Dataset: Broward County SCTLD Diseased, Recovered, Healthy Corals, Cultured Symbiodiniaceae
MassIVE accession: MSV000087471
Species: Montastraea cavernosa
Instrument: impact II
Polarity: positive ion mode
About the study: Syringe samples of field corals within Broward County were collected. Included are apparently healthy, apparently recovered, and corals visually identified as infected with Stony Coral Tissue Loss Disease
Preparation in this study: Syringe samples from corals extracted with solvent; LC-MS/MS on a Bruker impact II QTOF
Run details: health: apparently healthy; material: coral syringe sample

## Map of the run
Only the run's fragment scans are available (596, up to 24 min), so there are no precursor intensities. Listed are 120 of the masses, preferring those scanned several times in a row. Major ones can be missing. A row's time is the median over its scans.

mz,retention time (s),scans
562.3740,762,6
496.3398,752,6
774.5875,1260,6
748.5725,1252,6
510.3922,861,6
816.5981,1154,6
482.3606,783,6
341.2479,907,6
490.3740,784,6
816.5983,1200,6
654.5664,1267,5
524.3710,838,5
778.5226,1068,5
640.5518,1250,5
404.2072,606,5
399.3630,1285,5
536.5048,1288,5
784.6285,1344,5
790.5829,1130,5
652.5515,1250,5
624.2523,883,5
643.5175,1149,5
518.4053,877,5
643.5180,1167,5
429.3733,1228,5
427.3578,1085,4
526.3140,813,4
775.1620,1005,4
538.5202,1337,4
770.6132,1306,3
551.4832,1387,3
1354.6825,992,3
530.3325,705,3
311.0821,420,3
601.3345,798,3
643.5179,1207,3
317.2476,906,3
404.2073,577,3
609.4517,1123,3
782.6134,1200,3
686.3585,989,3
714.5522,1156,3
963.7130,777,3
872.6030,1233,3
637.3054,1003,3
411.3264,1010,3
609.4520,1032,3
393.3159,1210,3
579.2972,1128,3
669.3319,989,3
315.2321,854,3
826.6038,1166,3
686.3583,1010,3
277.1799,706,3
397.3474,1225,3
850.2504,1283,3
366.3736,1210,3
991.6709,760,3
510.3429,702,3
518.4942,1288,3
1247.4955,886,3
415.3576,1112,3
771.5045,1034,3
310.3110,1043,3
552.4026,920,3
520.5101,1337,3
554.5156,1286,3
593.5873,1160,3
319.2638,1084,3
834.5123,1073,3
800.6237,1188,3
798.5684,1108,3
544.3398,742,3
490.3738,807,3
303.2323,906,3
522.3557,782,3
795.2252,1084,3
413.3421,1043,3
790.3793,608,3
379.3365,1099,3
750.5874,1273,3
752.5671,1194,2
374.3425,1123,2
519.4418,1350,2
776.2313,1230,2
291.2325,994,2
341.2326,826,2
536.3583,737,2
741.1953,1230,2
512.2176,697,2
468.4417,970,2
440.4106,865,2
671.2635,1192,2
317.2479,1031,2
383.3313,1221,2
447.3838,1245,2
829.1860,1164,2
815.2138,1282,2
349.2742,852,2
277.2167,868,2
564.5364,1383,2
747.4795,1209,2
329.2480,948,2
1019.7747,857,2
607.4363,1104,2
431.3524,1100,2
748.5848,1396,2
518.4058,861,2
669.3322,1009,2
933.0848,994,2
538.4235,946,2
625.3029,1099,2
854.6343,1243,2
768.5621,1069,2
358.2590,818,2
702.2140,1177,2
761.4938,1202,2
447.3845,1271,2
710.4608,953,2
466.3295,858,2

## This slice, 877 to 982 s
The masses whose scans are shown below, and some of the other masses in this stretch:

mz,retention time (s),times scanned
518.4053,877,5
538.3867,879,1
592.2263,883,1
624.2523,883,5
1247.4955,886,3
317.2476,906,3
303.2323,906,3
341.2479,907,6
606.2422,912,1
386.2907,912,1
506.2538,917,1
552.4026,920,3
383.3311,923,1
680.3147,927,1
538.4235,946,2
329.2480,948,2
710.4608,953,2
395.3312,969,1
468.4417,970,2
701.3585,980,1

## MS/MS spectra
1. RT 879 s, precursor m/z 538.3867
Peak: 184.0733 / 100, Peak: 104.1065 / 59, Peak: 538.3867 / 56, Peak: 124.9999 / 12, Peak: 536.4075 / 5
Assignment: A weak lead: LPC 19:0, C27H56NO7P, [M+H]+. (p = 0.55).
Fragment ions: m/z 104.1065 C5H14NO+ | m/z 124.9999 C2H6O4P+ | m/z 184.0733 C5H15NO4P+ | m/z 538.3867 precursor

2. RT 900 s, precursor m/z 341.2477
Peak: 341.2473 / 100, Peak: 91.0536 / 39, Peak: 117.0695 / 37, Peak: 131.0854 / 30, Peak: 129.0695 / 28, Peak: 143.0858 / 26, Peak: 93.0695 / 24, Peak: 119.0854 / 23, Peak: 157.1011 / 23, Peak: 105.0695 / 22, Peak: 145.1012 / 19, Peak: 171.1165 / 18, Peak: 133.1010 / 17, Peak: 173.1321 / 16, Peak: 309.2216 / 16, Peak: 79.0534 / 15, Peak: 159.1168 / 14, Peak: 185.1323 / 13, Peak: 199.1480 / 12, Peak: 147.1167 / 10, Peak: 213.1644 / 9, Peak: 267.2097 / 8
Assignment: The ion is C23H33O2+. (p = 1.00).
Fragment ions: m/z 79.0534 C6H7+ | m/z 91.0536 C7H7+ | m/z 93.0695 C7H9+ | m/z 105.0695 C8H9+ | m/z 117.0695 C9H9+ | m/z 119.0854 C9H11+ | m/z 129.0695 C10H9+ | m/z 131.0854 C10H11+ | m/z 133.1010 C10H13+ | m/z 143.0858 C11H11+ | m/z 145.1012 C11H13+ | m/z 147.1167 C11H15+ | m/z 157.1011 C12H13+ | m/z 159.1168 C12H15+ | m/z 171.1165 C13H15+ | m/z 173.1321 C13H17+ | m/z 185.1323 C14H17+ | m/z 199.1480 C15H19+ | m/z 213.1644 C16H21+ | m/z 267.2097 C20H27+ | m/z 309.2216 C22H29O+ | m/z 341.2473 precursor

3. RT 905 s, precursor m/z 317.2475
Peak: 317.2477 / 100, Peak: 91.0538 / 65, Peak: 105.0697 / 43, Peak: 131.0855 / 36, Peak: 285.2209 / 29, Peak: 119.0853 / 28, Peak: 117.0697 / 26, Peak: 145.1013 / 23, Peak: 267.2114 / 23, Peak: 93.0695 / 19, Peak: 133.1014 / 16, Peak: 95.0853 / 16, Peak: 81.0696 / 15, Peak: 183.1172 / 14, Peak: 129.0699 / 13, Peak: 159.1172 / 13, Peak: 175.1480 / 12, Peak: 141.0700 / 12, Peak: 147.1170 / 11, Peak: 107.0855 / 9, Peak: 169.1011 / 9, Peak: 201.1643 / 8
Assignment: The ion is C21H33O2+. (p = 1.00).
Fragment ions: m/z 81.0696 C6H9+ | m/z 91.0538 C7H7+ | m/z 93.0695 C7H9+ | m/z 95.0853 C7H11+ | m/z 105.0697 C8H9+ | m/z 107.0855 C8H11+ | m/z 117.0697 C9H9+ | m/z 119.0853 C9H11+ | m/z 129.0699 C10H9+ | m/z 131.0855 C10H11+ | m/z 133.1014 C10H13+ | m/z 141.0700 C11H9+ | m/z 145.1013 C11H13+ | m/z 147.1170 C11H15+ | m/z 159.1172 C12H15+ | m/z 169.1011 C13H13+ | m/z 175.1480 C13H19+ | m/z 201.1643 C15H21+ | m/z 267.2114 C20H27+ | m/z 285.2209 C20H29O+ | m/z 317.2477 precursor

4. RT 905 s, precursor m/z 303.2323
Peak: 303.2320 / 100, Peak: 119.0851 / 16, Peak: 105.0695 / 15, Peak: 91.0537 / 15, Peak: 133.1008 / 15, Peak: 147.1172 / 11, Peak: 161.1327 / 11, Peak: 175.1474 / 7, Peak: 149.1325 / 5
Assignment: The ion is C20H31O2+. (p = 1.00).
Fragment ions: m/z 91.0537 C7H7+ | m/z 105.0695 C8H9+ | m/z 119.0851 C9H11+ | m/z 133.1008 C10H13+ | m/z 147.1172 C11H15+ | m/z 149.1325 C11H17+ | m/z 161.1327 C12H17+ | m/z 175.1474 C13H19+ | m/z 303.2320 precursor

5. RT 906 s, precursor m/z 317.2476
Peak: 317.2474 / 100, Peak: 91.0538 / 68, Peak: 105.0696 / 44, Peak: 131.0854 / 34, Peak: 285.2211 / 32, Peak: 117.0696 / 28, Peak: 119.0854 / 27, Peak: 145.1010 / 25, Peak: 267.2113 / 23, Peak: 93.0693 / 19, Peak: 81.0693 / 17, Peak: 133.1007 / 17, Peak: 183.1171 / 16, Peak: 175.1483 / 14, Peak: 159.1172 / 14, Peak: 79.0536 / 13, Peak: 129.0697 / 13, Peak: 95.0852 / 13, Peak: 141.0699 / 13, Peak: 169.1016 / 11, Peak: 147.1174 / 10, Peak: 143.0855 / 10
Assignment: The ion is C21H33O2+. (p = 1.00).
Fragment ions: m/z 79.0536 C6H7+ | m/z 81.0693 C6H9+ | m/z 91.0538 C7H7+ | m/z 93.0693 C7H9+ | m/z 95.0852 C7H11+ | m/z 105.0696 C8H9+ | m/z 117.0696 C9H9+ | m/z 119.0854 C9H11+ | m/z 129.0697 C10H9+ | m/z 131.0854 C10H11+ | m/z 133.1007 C10H13+ | m/z 141.0699 C11H9+ | m/z 143.0855 C11H11+ | m/z 145.1010 C11H13+ | m/z 147.1174 C11H15+ | m/z 159.1172 C12H15+ | m/z 169.1016 C13H13+ | m/z 175.1483 C13H19+ | m/z 267.2113 C20H27+ | m/z 285.2211 C20H29O+ | m/z 317.2474 precursor

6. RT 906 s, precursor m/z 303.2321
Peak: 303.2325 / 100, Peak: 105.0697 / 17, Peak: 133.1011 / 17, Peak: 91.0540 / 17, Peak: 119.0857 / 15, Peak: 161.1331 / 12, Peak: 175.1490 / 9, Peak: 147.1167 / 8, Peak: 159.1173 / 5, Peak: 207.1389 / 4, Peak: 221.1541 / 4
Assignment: The ion is C20H31O2+. (p = 1.00).
Fragment ions: m/z 91.0540 C7H7+ | m/z 105.0697 C8H9+ | m/z 119.0857 C9H11+ | m/z 133.1011 C10H13+ | m/z 147.1167 C11H15+ | m/z 159.1173 C12H15+ | m/z 161.1331 C12H17+ | m/z 221.1541 C14H21O2+ | m/z 303.2325 precursor

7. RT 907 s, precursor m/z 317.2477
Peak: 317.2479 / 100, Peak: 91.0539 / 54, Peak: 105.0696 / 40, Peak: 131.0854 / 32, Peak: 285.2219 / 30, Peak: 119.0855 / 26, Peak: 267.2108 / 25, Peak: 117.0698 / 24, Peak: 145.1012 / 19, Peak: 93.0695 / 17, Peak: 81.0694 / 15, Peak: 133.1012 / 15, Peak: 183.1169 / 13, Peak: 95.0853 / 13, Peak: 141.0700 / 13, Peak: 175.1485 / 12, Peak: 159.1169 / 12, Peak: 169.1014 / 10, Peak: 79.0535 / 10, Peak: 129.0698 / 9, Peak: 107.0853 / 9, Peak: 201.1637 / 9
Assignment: The ion is C21H33O2+. (p = 1.00).
Fragment ions: m/z 79.0535 C6H7+ | m/z 81.0694 C6H9+ | m/z 91.0539 C7H7+ | m/z 93.0695 C7H9+ | m/z 95.0853 C7H11+ | m/z 105.0696 C8H9+ | m/z 107.0853 C8H11+ | m/z 117.0698 C9H9+ | m/z 119.0855 C9H11+ | m/z 129.0698 C10H9+ | m/z 131.0854 C10H11+ | m/z 133.1012 C10H13+ | m/z 141.0700 C11H9+ | m/z 145.1012 C11H13+ | m/z 159.1169 C12H15+ | m/z 169.1014 C13H13+ | m/z 175.1485 C13H19+ | m/z 201.1637 C15H21+ | m/z 267.2108 C20H27+ | m/z 285.2219 C20H29O+ | m/z 317.2479 precursor

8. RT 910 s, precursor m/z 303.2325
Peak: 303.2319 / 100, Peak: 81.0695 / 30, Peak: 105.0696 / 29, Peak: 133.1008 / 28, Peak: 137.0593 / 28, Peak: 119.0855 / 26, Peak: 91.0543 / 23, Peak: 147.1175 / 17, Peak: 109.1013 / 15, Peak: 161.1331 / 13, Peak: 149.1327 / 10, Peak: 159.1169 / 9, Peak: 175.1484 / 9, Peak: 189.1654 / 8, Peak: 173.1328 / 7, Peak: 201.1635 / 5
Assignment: The ion is C20H31O2+. (p = 1.00).
Fragment ions: m/z 81.0695 C6H9+ | m/z 91.0543 C7H7+ | m/z 105.0696 C8H9+ | m/z 109.1013 C8H13+ | m/z 119.0855 C9H11+ | m/z 133.1008 C10H13+ | m/z 137.0593 C8H9O2+ | m/z 147.1175 C11H15+ | m/z 149.1327 C11H17+ | m/z 159.1169 C12H15+ | m/z 161.1331 C12H17+ | m/z 173.1328 C13H17+ | m/z 175.1484 C13H19+ | m/z 201.1635 C15H21+ | m/z 303.2319 precursor

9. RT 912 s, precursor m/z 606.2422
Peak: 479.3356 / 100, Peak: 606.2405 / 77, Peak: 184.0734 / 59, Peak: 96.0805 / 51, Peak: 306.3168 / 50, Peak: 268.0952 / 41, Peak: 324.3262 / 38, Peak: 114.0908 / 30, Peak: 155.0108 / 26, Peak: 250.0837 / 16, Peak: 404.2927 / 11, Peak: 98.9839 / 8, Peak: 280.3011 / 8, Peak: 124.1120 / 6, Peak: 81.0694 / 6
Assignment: Fragments with one fitting formula: 124.1120 C8H14N+, 96.0805 C6H10N+, 81.0694 C6H9+.

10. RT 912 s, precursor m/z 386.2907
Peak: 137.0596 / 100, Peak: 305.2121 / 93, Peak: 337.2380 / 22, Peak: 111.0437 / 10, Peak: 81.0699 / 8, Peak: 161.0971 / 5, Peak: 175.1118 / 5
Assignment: Tentative composition C21H40NO5+. (p = 0.64).
Structure candidates for C21H36O5 [M+NH4]+, most likely first: CCOC1(CCCCCCCCCCCCC(=O)O)OC(=O)C(C)=C1C (0.15) | COC(=O)CCCCCCCCCCCCC1(OC)OC(=O)C(C)=C1C (in silico) (0.09) | CCOC(=O)CCCCCCCCCCCCC1(O)OC(=O)C(C)=C1C (0.05) | something else (0.71)
Fragment ions: m/z 81.0699 C6H9+ | m/z 111.0437 C6H7O2+ | m/z 137.0596 C8H9O2+ | m/z 175.1118 C12H15O+ | m/z 337.2380 C20H33O4+

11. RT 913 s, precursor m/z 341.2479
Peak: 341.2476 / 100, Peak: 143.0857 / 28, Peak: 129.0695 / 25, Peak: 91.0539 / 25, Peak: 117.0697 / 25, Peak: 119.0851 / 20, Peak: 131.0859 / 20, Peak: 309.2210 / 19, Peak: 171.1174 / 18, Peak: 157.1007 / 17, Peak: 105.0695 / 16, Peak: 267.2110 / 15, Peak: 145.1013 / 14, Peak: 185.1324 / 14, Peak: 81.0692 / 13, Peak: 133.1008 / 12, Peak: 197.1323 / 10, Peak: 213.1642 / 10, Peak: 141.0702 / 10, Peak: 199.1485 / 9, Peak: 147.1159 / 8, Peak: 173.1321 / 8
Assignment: The ion is C23H33O2+. (p = 1.00).
Fragment ions: m/z 81.0692 C6H9+ | m/z 91.0539 C7H7+ | m/z 105.0695 C8H9+ | m/z 117.0697 C9H9+ | m/z 119.0851 C9H11+ | m/z 129.0695 C10H9+ | m/z 131.0859 C10H11+ | m/z 133.1008 C10H13+ | m/z 141.0702 C11H9+ | m/z 143.0857 C11H11+ | m/z 145.1013 C11H13+ | m/z 147.1159 C11H15+ | m/z 157.1007 C12H13+ | m/z 171.1174 C13H15+ | m/z 173.1321 C13H17+ | m/z 185.1324 C14H17+ | m/z 197.1323 C15H17+ | m/z 199.1485 C15H19+ | m/z 213.1642 C16H21+ | m/z 267.2110 C20H27+ | m/z 309.2210 C22H29O+ | m/z 341.2476 precursor

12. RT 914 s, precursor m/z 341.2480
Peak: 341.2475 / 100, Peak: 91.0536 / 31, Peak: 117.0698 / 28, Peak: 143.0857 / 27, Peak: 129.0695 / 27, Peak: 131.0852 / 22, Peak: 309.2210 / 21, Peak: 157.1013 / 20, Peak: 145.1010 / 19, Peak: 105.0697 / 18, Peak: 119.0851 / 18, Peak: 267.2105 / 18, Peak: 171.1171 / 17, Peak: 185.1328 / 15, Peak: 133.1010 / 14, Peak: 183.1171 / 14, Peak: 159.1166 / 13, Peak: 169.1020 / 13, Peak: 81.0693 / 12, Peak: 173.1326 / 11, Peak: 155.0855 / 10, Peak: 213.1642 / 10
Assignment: A weak lead: FA 22:6;O methyl ester, C23H34O3, [M+H-H2O]+. (p = 0.56).
Fragment ions: m/z 81.0693 C6H9+ | m/z 91.0536 C7H7+ | m/z 105.0697 C8H9+ | m/z 117.0698 C9H9+ | m/z 119.0851 C9H11+ | m/z 129.0695 C10H9+ | m/z 131.0852 C10H11+ | m/z 133.1010 C10H13+ | m/z 143.0857 C11H11+ | m/z 145.1010 C11H13+ | m/z 155.0855 C12H11+ | m/z 157.1013 C12H13+ | m/z 159.1166 C12H15+ | m/z 171.1171 C13H15+ | m/z 173.1326 C13H17+ | m/z 183.1171 C14H15+ | m/z 185.1328 C14H17+ | m/z 213.1642 C16H21+ | m/z 267.2105 C20H27+ | m/z 309.2210 C22H29O+ | m/z 341.2475 precursor

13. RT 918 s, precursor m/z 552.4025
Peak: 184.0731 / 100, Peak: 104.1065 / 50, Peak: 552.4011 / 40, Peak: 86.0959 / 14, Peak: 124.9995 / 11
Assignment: Level 3: LPC 20:0 | C28H58NO7P | [M+H]+.
Fragment ions: m/z 86.0959 C5H12N+ | m/z 104.1065 C5H14NO+ | m/z 124.9995 C2H6O4P+ | m/z 184.0731 C5H15NO4P+ | m/z 552.4011 precursor

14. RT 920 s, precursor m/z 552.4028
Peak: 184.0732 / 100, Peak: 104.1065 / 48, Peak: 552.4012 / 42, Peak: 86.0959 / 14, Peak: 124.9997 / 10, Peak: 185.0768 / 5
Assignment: lysophosphatidylcholine; LPC 20:0; C28H58NO7P; [M+H]+. The spectrum gives chain length, not branching or attachment site.
Fragment ions: m/z 86.0959 C5H12N+ | m/z 104.1065 C5H14NO+ | m/z 124.9997 C2H6O4P+ | m/z 184.0732 C5H15NO4P+ | m/z 552.4012 precursor

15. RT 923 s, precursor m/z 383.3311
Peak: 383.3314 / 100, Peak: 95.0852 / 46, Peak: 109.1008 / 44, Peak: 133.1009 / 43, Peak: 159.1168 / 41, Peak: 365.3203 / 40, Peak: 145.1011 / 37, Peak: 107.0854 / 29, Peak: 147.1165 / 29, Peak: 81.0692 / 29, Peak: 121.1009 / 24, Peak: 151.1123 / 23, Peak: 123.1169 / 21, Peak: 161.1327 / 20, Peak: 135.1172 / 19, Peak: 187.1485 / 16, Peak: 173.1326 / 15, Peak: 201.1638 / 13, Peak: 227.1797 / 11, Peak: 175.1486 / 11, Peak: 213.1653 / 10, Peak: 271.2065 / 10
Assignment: The ion is C27H43O+. (p = 1.00).
Fragment ions: m/z 81.0692 C6H9+ | m/z 95.0852 C7H11+ | m/z 107.0854 C8H11+ | m/z 109.1008 C8H13+ | m/z 121.1009 C9H13+ | m/z 123.1169 C9H15+ | m/z 133.1009 C10H13+ | m/z 135.1172 C10H15+ | m/z 145.1011 C11H13+ | m/z 147.1165 C11H15+ | m/z 151.1123 C10H15O+ | m/z 159.1168 C12H15+ | m/z 161.1327 C12H17+ | m/z 173.1326 C13H17+ | m/z 175.1486 C13H19+ | m/z 187.1485 C14H19+ | m/z 201.1638 C15H21+ | m/z 227.1797 C17H23+ | m/z 365.3203 C27H41+ | m/z 383.3314 precursor

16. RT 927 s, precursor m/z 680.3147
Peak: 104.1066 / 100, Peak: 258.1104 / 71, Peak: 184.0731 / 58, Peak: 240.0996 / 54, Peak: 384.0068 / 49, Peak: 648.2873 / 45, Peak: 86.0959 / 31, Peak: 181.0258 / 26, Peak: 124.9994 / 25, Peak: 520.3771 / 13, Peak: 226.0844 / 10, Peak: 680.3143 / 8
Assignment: Neutral losses: CH4O to 648.2873. Fragments with one fitting formula: 104.1066 C5H14NO+, 86.0959 C5H12N+.

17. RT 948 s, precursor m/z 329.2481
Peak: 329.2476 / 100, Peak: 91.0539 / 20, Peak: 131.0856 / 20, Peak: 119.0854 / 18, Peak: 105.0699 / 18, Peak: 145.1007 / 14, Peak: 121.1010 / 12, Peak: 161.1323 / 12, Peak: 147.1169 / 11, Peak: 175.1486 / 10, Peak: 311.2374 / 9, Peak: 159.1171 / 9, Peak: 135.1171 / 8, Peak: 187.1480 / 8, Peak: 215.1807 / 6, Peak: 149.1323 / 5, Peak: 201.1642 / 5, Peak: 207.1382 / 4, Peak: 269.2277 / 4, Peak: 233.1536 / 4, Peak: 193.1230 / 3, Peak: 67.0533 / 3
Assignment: The ion is C22H33O2+. (p = 1.00).
Fragment ions: m/z 67.0533 C5H7+ | m/z 91.0539 C7H7+ | m/z 105.0699 C8H9+ | m/z 119.0854 C9H11+ | m/z 121.1010 C9H13+ | m/z 131.0856 C10H11+ | m/z 135.1171 C10H15+ | m/z 145.1007 C11H13+ | m/z 147.1169 C11H15+ | m/z 149.1323 C11H17+ | m/z 159.1171 C12H15+ | m/z 161.1323 C12H17+ | m/z 175.1486 C13H19+ | m/z 187.1480 C14H19+ | m/z 193.1230 C12H17O2+ | m/z 201.1642 C15H21+ | m/z 207.1382 C13H19O2+ | m/z 233.1536 C15H21O2+ | m/z 311.2374 C22H31O+ | m/z 329.2476 precursor

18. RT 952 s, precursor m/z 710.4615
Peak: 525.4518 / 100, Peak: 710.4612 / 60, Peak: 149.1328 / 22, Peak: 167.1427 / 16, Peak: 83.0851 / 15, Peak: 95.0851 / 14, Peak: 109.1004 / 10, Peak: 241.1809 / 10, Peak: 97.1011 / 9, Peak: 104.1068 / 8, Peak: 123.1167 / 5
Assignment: The ion is C35H69NO11P+. (p = 0.94).
Fragment ions: m/z 83.0851 C6H11+ | m/z 95.0851 C7H11+ | m/z 97.1011 C7H13+ | m/z 104.1068 C5H14NO+ | m/z 109.1004 C8H13+ | m/z 123.1167 C9H15+ | m/z 149.1328 C11H17+ | m/z 167.1427 C11H19O+ | m/z 525.4518 C32H61O5+ | m/z 710.4612 precursor

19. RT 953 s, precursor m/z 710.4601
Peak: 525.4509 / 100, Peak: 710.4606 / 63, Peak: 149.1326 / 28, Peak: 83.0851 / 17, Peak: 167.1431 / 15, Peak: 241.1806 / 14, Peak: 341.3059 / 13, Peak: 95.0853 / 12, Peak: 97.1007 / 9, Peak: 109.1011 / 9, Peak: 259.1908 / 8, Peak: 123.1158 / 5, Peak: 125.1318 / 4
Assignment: The ion is C35H69NO11P+. (p = 0.94).
Fragment ions: m/z 83.0851 C6H11+ | m/z 95.0853 C7H11+ | m/z 97.1007 C7H13+ | m/z 109.1011 C8H13+ | m/z 123.1158 C9H15+ | m/z 125.1318 C9H17+ | m/z 149.1326 C11H17+ | m/z 167.1431 C11H19O+ | m/z 259.1908 C14H27O4+ | m/z 341.3059 C21H41O3+ | m/z 525.4509 C32H61O5+ | m/z 710.4606 precursor

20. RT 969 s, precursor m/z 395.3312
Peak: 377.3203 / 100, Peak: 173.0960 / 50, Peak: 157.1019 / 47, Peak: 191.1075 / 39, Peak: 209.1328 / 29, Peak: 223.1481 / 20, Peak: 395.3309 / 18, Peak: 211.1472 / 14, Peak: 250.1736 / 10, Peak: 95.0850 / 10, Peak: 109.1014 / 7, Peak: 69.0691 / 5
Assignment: The ion is C28H43O+. (p = 1.00).
Fragment ions: m/z 69.0691 C5H9+ | m/z 95.0850 C7H11+ | m/z 109.1014 C8H13+ | m/z 173.0960 C12H13O+ | m/z 209.1328 C16H17+ | m/z 211.1472 C16H19+ | m/z 223.1481 C17H19+ | m/z 377.3203 C28H41+ | m/z 395.3309 precursor

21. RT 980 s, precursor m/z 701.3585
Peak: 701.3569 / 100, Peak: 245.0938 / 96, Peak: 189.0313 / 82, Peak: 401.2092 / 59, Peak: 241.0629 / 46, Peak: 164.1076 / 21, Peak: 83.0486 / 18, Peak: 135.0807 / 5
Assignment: Tentative composition C35H59O10P2+. (p = 0.75).
Fragment ions: m/z 83.0486 C5H7O+ | m/z 135.0807 C9H11O+ | m/z 189.0313 C7H10O4P+ | m/z 241.0629 C11H14O4P+ | m/z 245.0938 C11H18O4P+ | m/z 401.2092 C20H34O6P+ | m/z 701.3569 precursor

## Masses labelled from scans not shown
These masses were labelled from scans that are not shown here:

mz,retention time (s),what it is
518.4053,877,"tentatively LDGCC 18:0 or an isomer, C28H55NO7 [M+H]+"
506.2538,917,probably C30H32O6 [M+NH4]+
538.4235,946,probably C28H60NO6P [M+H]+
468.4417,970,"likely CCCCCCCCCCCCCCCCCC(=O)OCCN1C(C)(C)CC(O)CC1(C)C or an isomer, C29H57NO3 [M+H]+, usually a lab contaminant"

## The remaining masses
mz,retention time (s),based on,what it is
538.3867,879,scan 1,"tentatively LPC 19:0, C27H56NO7P [M+H]+"
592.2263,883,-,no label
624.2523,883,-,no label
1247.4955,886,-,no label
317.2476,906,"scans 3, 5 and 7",C21H33O2+
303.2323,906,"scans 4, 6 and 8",C20H31O2+
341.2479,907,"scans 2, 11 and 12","tentatively FA 22:6;O methyl ester, C23H34O3 [M+H-H2O]+"
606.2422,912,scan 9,no label
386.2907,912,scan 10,tentatively C21H40NO5+
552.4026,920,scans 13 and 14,"LPC 20:0, C28H58NO7P [M+H]+"
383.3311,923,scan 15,C27H43O+
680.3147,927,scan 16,no label
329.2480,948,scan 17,C22H33O2+
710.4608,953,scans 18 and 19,C35H69NO11P+
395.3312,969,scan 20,C28H43O+
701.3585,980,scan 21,tentatively C35H59O10P2+